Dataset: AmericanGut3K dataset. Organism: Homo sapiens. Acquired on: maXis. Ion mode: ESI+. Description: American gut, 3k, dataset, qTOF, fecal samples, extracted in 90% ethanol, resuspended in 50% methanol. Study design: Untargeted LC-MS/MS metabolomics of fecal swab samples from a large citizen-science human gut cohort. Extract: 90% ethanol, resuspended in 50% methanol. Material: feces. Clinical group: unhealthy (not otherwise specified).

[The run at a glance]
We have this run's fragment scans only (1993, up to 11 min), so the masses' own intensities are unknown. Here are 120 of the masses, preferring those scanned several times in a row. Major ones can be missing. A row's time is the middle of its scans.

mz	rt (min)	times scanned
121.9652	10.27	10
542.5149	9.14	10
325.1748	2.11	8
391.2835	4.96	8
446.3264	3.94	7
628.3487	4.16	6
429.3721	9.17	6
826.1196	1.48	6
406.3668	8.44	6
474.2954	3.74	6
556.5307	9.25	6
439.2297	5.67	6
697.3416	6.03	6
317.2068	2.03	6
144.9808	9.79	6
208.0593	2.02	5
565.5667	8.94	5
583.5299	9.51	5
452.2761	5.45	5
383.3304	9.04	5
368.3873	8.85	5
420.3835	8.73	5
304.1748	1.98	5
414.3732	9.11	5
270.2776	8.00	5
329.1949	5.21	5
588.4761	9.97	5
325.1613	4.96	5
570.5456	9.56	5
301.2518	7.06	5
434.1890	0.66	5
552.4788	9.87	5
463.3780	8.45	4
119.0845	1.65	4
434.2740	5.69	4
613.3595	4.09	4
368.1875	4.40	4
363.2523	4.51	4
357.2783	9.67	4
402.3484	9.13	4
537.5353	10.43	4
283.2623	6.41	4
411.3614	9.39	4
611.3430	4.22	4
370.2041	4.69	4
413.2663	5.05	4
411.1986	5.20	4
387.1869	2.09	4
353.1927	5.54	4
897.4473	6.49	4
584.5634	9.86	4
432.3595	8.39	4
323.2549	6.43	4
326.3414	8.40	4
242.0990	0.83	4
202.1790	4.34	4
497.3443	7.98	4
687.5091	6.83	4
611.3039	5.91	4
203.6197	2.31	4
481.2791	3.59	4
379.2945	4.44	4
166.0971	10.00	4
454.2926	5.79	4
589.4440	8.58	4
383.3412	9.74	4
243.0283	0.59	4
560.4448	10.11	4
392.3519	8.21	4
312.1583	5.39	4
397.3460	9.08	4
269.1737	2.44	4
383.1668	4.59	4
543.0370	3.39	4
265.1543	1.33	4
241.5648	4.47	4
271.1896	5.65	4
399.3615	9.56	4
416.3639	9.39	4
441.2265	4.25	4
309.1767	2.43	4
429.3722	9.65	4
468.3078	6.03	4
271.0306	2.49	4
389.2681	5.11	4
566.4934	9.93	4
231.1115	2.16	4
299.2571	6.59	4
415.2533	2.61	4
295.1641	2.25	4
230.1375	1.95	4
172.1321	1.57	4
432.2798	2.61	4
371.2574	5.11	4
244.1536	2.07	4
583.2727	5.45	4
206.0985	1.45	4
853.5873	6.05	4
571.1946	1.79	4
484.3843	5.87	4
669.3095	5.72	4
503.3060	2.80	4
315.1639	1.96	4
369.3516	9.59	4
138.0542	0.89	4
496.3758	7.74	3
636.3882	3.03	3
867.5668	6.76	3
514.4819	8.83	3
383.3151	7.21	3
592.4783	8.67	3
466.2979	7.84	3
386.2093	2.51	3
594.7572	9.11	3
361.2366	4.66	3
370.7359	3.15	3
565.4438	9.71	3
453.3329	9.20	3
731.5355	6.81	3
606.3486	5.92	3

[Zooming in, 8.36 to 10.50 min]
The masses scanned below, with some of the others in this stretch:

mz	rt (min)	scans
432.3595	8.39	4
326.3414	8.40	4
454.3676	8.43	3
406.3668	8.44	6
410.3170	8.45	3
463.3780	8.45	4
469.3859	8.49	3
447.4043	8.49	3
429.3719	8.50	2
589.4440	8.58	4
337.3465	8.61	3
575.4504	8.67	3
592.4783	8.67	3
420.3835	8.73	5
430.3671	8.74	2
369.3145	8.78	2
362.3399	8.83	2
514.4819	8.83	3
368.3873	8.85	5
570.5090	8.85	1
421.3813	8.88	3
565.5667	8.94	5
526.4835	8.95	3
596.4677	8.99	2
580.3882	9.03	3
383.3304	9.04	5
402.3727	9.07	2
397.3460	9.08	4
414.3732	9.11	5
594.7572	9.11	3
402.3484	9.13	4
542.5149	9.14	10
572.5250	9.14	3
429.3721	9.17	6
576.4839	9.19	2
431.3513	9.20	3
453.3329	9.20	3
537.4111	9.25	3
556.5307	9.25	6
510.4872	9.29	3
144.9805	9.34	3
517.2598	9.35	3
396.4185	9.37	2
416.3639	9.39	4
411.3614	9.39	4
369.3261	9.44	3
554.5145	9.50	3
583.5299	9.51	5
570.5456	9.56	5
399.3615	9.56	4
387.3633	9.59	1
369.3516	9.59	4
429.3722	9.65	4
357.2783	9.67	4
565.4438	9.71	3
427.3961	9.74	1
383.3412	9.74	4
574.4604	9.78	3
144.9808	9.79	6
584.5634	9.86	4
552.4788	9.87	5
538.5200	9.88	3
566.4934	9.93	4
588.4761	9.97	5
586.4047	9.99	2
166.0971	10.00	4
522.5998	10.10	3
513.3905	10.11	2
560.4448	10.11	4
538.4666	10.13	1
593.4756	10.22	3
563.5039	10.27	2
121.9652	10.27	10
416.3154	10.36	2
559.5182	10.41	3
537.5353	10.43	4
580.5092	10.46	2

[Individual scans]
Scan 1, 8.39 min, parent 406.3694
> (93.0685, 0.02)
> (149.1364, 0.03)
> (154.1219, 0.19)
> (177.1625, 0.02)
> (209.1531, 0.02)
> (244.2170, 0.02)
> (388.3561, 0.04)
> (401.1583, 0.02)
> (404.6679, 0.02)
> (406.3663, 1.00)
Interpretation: Best ion formula, uncertain: C26H48NO2+. A better scan would help confirm this. Confidence 0.80.
Assigned peaks: m/z 406.3663 C26H48NO2+ precursor | m/z 388.3561 C26H46NO+ | m/z 244.2170 C18H28+• | m/z 209.1531 C13H21O2+ | m/z 177.1625 C13H21+ | m/z 154.1219 C9H16NO+ | m/z 93.0685 C7H9+

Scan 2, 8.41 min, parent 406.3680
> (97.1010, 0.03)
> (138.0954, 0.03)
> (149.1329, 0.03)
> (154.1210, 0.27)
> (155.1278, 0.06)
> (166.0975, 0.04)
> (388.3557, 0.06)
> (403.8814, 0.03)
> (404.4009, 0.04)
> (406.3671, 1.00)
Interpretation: Best ion formula, uncertain: C26H48NO2+. Confidence 0.84.
Assigned peaks: m/z 406.3671 C26H48NO2+ precursor | m/z 388.3557 C26H46NO+ | m/z 166.0975 C10H14O2+• | m/z 154.1210 C9H16NO+ | m/z 97.1010 C7H13+

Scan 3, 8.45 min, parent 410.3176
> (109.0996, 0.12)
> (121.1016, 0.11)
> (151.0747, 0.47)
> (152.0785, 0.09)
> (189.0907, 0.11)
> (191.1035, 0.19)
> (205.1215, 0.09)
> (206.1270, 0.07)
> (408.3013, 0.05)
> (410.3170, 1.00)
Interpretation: Not annotated.

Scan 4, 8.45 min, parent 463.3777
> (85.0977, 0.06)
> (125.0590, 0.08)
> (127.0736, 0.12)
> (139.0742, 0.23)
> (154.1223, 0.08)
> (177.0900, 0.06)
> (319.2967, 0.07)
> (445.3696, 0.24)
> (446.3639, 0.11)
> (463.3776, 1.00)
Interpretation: Best ion formula, uncertain: C29H51O4+.

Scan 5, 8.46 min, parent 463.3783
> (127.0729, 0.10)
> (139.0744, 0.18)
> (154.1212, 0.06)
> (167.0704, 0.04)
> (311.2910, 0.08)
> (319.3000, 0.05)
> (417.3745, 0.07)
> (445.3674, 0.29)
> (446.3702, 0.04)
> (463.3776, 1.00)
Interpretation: Ion C29H51O4+, likely [M+H]+ of C29H50O4; structure open. A better scan would help confirm this. Confidence 0.78.
Chance of each structure for C29H50O4 [M+H]+: CC(=O)C12OC(C)(CCCC(C)CCCC(C)CCCC(C)C)CCC1(O)C(=O)C(C)=C2C (0.16) | Alpha-Tocospiro A, CC(=O)C1(O)C(C)=C(C)C(=O)C12CCC(C)(CCCC(C)CCCC(C)CCCC(C)C)O2 (0.11) | CC1=C2CCC(C)(CCCC(C)CCCC(C)CCCC(C)C)OC23OC3(C)C(C)(O)C1=O (0.06) | CC1=C(C)C(=O)C2(C)OC(C)(CCCC(C)CCCC(C)CCCC(C)C)CCC2(O)C1=O (0.05) | CC1=C(CCC(C)(O)CCCC(C)CCCC(C)CCCC(C)C)C(=O)C2(C)OC2(C)C1=O (0.03) | something else (0.59)
Assigned peaks: m/z 463.3776 C29H51O4+ precursor | m/z 445.3674 C29H49O3+ | m/z 311.2910 C20H39O2+ | m/z 167.0704 C9H11O3+ | m/z 139.0744 C8H11O2+

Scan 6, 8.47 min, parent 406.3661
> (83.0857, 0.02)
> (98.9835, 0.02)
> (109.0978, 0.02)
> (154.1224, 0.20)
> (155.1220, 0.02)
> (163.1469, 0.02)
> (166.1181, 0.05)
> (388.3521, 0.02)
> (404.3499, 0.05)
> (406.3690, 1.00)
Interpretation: Formula candidates: C26H48NO2+, score 0.92. Top candidate: [M+H]+ of C26H47NO2. If C26H48NO2+: fragments: 388.3521 C26H46NO+, 163.1469 C12H19+, 154.1224 C9H16NO+, 83.0857 C6H11+.

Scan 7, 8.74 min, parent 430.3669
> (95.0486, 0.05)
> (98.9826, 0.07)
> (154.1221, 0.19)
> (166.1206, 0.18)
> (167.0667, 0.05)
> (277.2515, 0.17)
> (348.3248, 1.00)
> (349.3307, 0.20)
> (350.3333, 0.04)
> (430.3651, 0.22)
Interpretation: The ion is C28H48NO2+. Confidence 0.99.
Assigned peaks: m/z 430.3651 C28H48NO2+ precursor | m/z 348.3248 C23H42NO+ | m/z 277.2515 C19H33O+ | m/z 166.1206 C10H16NO+ | m/z 154.1221 C9H16NO+ | m/z 95.0486 C6H7O+

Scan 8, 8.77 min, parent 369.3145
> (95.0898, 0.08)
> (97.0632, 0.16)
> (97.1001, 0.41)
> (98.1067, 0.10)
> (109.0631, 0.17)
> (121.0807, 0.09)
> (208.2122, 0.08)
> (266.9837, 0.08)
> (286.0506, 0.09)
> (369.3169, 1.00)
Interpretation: Formula candidates: C26H41O+, score 0.53. If C26H41O+: assigned product ions: 109.0631 C7H9O+, 97.1001 C7H13+, 97.0632 C6H9O+.

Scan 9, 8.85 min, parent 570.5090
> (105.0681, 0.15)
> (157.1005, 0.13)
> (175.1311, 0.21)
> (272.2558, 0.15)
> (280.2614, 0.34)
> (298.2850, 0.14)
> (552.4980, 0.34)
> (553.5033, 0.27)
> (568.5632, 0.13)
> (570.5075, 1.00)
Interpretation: Best ion formula, uncertain: C34H68NO5+. Confidence 0.84.
Assigned peaks: m/z 570.5075 C34H68NO5+ precursor | m/z 552.4980 C34H66NO4+ | m/z 280.2614 C18H34NO+ | m/z 272.2558 C16H34NO2+ | m/z 175.1311 C9H19O3+ | m/z 157.1005 C12H13+ | m/z 105.0681 C8H9+

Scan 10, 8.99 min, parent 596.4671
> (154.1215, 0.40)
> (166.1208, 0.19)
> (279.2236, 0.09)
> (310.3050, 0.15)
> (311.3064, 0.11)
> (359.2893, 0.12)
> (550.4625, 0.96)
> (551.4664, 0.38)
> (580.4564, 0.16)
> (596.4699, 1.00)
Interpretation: Precursor loses CH2O2 to 550.4625.

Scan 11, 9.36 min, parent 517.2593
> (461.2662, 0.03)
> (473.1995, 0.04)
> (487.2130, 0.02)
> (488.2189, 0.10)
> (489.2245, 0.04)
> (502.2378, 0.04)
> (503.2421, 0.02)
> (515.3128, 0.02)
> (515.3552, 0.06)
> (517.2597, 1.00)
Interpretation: Best ion formula, uncertain: C33H33N4O2+. Confidence 0.69.
Chance of each structure for C33H32N4O2 [M+H]+: C=CC1=C(C)c2cc3[nH]c4c5c6[nH]c(cc7nc(cc1n2)C(C)=C7CC)c(C)c6C(=O)C5=C(O)CCC4C3C (0.29) | C=Cc1c(C)c2cc3nc4c5c6[nH]c(cc7nc(cc1[nH]2)C(C)=C7CC)c(C)c6C(=O)C5=C(O)CCC4C3C (0.13) | C=Cc1c(C)c2cc3nc4c5c6[nH]c(cc7nc(cc1[nH]2)C(C)C7CC)c(C)c6C(=O)C5=C(O)C=CC4C3C (in silico) (0.03) | something else (0.55)
Assigned peaks: m/z 517.2597 C33H33N4O2+ precursor | m/z 488.2189 C31H28N4O2+• | m/z 487.2130 C31H27N4O2+ | m/z 461.2662 C31H33N4+

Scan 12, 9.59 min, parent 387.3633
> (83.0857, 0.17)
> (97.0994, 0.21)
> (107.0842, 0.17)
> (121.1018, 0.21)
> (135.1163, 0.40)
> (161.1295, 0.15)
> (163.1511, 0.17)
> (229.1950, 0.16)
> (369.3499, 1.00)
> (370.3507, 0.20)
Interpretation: The ion is C27H47O+. Confidence 0.98. Class: Steroids and steroid derivatives.
Chance of each structure for C27H46O [M+H]+: zymostenol, CC(C)CCCC(C)C1CCC2C3=C(CCC21C)C1(C)CCC(O)CC1CC3 (0.21) | CC(C)CCCC(C)C1CCC2C3C(CCC12C)C1(C)CCCC(O)C12CC32 (0.08) | CC(C)CCCC(C)C1CCC2C3CC(O)C45CC4CCC5(C)C3CCC12C (0.07) | Cholestan-3-One, CC(C)CCCC(C)C1CCC2C3CCC4CC(=O)CCC4(C)C3CCC12C (0.06) | CC(C)CCCC(C)C1CCC2C3CCC4CC(O)CCC4(C)C3=CCC12C (0.05) | something else (0.53)
Assigned peaks: m/z 369.3499 C27H45+ | m/z 229.1950 C17H25+ | m/z 135.1163 C10H15+ | m/z 107.0842 C8H11+ | m/z 97.0994 C7H13+ | m/z 83.0857 C6H11+

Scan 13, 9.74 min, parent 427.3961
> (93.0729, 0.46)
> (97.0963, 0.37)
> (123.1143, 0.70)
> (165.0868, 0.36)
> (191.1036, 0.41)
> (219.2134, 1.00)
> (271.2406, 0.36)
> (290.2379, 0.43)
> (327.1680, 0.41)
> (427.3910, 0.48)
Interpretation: Best ion formula, uncertain: C30H51O+. A better scan would help confirm this. Some main peaks are unassigned, so the spectrum may be mixed.

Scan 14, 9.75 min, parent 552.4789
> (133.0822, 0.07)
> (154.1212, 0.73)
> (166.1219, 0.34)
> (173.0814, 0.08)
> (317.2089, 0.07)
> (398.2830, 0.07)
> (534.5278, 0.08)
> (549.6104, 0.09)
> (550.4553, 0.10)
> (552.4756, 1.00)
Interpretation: Best ion formula, uncertain: C30H66NO7+. The call may need more than this one scan. Confidence 0.62.
Assigned peaks: m/z 552.4756 C30H66NO7+ precursor | m/z 166.1219 C10H16NO+ | m/z 154.1212 C9H16NO+

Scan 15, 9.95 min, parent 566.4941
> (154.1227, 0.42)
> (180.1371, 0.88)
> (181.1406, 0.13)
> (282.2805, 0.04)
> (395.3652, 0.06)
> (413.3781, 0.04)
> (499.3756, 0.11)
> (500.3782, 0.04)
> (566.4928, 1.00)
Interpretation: Best ion formula, uncertain: C38H64NO2+. A better scan would help confirm this. Confidence 0.72.
Assigned peaks: m/z 566.4928 C38H64NO2+ precursor | m/z 413.3781 C29H49O+ | m/z 395.3652 C29H47+ | m/z 180.1371 C11H18NO+ | m/z 154.1227 C9H16NO+

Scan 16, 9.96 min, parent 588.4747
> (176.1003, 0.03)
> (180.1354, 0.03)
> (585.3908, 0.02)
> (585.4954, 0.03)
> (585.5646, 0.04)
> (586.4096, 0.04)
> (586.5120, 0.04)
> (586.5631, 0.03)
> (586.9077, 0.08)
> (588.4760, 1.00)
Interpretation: Best ion formula, uncertain: C38H63NNaO2+. This ion alone may not settle the call.

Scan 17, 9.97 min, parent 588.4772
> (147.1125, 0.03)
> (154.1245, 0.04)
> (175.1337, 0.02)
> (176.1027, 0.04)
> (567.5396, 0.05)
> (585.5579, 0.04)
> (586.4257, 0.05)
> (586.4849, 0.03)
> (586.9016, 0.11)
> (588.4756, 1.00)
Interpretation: Best ion formula, uncertain: C38H63NNaO2+. This ion alone may not settle the call.

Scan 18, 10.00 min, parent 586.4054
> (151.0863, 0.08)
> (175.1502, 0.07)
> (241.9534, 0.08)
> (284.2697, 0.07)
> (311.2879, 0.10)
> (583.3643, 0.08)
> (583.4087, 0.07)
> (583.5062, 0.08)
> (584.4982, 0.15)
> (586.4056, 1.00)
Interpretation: No confident match or formula.

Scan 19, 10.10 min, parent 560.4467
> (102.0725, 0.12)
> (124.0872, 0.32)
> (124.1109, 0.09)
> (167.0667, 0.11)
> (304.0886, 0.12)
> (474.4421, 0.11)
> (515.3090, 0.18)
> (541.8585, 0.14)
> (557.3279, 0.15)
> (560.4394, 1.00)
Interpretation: Precursor loses C3H2O3 to 474.4421. Low-mass fragments fit 124.1109 C8H14N+.

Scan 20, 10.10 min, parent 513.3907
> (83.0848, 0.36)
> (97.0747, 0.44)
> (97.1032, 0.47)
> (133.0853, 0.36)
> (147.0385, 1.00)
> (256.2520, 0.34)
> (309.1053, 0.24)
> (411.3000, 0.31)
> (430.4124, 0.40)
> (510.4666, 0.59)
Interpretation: Best ion formula, uncertain: C33H53O4+. A better scan would help confirm this.

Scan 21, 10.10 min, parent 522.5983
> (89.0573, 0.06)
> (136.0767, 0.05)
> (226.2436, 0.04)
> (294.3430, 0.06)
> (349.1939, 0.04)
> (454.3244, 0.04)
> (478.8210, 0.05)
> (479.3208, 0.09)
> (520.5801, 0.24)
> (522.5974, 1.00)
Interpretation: Best ion formula, uncertain: C36H76N+. A better scan would help confirm this.

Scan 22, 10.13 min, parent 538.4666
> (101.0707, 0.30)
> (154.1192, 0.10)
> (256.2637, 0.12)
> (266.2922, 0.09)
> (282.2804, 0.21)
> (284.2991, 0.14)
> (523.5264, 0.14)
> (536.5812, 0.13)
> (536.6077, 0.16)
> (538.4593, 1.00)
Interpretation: Low-mass fragments fit 101.0707 C4H9N2O+.

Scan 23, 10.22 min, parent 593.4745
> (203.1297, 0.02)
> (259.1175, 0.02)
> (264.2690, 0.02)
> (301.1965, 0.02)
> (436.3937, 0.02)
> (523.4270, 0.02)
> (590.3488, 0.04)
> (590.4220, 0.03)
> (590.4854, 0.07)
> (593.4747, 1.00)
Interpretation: Best ion formula, uncertain: C36H65O6+. A better scan would help confirm this.

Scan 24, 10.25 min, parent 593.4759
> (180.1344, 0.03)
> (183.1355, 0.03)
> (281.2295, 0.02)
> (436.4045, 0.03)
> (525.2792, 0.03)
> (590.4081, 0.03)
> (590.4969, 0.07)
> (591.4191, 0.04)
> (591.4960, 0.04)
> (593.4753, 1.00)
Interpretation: Best ion formula, uncertain: C36H65O6+. A better scan would help confirm this.

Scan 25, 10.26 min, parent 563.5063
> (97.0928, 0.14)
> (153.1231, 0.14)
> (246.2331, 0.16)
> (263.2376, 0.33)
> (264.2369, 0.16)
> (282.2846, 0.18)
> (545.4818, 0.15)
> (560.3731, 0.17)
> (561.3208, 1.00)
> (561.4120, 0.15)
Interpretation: Best ion formula, uncertain: C36H67O4+. A better scan would help confirm this. Some main peaks are unassigned, so the spectrum may be mixed.

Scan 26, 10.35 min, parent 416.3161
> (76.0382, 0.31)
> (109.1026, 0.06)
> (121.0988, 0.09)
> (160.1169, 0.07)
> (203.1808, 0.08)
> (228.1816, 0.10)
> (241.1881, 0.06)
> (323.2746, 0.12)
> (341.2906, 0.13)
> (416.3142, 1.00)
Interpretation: The ion is C26H42NO3+. A better scan would help confirm this.

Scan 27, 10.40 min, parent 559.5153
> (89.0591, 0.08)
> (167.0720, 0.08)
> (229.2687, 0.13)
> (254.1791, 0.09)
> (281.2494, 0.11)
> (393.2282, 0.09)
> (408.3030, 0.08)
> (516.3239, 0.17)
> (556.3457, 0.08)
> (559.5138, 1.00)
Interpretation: The ion is C34H68N2NaO2+. This ion alone may not settle the call.

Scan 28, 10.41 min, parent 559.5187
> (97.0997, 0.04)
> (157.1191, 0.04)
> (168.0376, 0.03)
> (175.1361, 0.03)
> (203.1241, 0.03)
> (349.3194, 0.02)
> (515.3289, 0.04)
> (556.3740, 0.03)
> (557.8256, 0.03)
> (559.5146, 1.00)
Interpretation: Best ion formula, uncertain: C34H68N2NaO2+. This ion alone may not settle the call.

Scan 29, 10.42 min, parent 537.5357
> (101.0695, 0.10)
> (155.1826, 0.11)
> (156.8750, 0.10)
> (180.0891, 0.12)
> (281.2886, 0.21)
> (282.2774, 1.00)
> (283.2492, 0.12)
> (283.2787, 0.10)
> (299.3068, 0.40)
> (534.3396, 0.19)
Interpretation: Best ion formula, uncertain: C34H69N2O2+.

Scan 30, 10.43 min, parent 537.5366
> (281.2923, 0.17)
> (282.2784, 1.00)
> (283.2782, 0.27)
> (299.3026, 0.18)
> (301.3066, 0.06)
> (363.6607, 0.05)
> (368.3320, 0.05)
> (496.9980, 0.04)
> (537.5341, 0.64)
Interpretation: Tentatively N-[2-(hexadecanoylamino)ethyl]hexadecanamide, CCCCCCCCCCCCCCCC(=O)NCCNC(=O)CCCCCCCCCCCCCCC or a related isomer (C34H68N2O2, [M+H]+). Confidence 0.65. Class: Fatty Acyls.
Assigned peaks: m/z 537.5341 C34H69N2O2+ precursor | m/z 299.3026 C18H39N2O+ | m/z 282.2784 C18H36NO+ | m/z 281.2923 C18H37N2+

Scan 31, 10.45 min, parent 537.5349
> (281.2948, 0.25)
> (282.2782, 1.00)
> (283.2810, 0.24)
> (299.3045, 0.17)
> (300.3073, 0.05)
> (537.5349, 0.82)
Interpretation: Tentatively N-[2-(hexadecanoylamino)ethyl]hexadecanamide, CCCCCCCCCCCCCCCC(=O)NCCNC(=O)CCCCCCCCCCCCCCC or a related isomer (C34H68N2O2, [M+H]+). Confidence 0.68. Class: Fatty Acyls.
Assigned peaks: m/z 537.5349 C34H69N2O2+ precursor | m/z 299.3045 C18H39N2O+ | m/z 282.2782 C18H36NO+ | m/z 281.2948 C18H37N2+

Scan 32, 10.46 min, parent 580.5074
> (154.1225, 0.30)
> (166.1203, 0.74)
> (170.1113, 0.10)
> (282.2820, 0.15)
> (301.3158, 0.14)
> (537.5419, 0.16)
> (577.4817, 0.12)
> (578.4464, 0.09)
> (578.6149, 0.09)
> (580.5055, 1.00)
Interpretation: Low-mass fragments fit 154.1225 C9H16NO+.

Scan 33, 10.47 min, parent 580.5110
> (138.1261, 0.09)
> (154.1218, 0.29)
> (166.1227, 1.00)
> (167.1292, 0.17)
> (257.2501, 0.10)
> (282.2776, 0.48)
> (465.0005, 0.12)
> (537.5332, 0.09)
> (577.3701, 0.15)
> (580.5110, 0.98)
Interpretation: Low-mass fragments fit 166.1227 C10H16NO+.

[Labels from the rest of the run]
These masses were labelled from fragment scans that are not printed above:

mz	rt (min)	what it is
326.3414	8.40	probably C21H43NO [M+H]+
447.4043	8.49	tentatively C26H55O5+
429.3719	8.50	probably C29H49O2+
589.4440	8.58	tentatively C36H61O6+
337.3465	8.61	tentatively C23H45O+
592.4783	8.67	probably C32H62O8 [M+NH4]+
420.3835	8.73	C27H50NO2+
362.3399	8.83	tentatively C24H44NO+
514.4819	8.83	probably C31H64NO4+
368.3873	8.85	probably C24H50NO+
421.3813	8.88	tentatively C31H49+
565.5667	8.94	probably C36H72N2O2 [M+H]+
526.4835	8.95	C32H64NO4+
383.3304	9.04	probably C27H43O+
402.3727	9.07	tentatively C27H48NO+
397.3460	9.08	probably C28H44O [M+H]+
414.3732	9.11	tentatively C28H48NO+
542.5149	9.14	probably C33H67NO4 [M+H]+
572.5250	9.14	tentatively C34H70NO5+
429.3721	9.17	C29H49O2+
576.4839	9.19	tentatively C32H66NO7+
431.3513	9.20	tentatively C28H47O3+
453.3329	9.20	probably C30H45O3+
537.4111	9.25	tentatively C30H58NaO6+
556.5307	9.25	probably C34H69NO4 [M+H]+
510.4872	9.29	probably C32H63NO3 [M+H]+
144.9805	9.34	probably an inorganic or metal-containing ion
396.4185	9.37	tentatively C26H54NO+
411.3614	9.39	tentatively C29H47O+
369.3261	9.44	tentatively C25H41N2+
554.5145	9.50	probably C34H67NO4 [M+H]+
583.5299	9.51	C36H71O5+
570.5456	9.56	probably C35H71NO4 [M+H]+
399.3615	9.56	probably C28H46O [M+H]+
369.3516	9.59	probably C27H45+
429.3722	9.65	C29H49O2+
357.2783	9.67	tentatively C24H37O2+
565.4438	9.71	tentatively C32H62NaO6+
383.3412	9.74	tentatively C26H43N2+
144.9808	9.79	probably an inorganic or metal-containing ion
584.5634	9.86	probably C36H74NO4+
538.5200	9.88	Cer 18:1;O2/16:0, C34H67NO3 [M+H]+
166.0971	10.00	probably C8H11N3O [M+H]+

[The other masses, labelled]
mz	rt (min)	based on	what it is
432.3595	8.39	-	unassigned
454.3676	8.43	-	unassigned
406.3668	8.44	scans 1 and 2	tentatively C26H48NO2+
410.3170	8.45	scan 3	unassigned
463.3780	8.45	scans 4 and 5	probably C29H50O4 [M+H]+
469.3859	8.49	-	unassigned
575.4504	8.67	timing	probably [M+H]+ of the molecule that gives 592.4783 (C32H62O8)
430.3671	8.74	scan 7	C28H48NO2+
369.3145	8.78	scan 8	unassigned
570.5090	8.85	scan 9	tentatively C34H68NO5+
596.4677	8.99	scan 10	unassigned
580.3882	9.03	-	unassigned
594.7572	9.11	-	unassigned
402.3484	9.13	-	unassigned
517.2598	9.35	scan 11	tentatively C33H33N4O2+
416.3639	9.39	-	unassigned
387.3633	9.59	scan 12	C27H47O+
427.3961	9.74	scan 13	tentatively C30H51O+ (the spectrum may be mixed)
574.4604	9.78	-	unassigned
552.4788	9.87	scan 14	tentatively C30H66NO7+
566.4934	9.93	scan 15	tentatively C38H64NO2+
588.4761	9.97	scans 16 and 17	tentatively C38H63NNaO2+
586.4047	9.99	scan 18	unassigned
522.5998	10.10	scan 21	tentatively C36H76N+
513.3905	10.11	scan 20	tentatively C33H53O4+
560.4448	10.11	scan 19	unassigned
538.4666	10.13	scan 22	unassigned
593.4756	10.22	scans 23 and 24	tentatively C36H65O6+
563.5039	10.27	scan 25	tentatively C36H67O4+ (the spectrum may be mixed)
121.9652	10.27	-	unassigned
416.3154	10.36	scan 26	probably C26H42NO3+
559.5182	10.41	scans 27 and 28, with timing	probably [M+Na]+ of the molecule that gives 537.5353 (tentatively N-[2-(hexadecanoylamino)ethyl]hexadecanamide or an isomer), usually a lab contaminant
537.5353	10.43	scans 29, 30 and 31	tentatively N-[2-(hexadecanoylamino)ethyl]hexadecanamide or an isomer, C34H68N2O2 [M+H]+, usually a lab contaminant
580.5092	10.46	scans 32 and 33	unassigned

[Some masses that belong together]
- At 8.67 min, 2 masses probably come from one molecule, C32H62O8: 592.4783 [M+NH4]+ and 575.4504 [M+H]+.
- At 10.43 min, 2 masses probably come from one molecule, tentatively N-[2-(hexadecanoylamino)ethyl]hexadecanamide or an isomer (C34H68N2O2), usually a lab contaminant: 537.5353 [M+H]+ and 559.5182 [M+Na]+.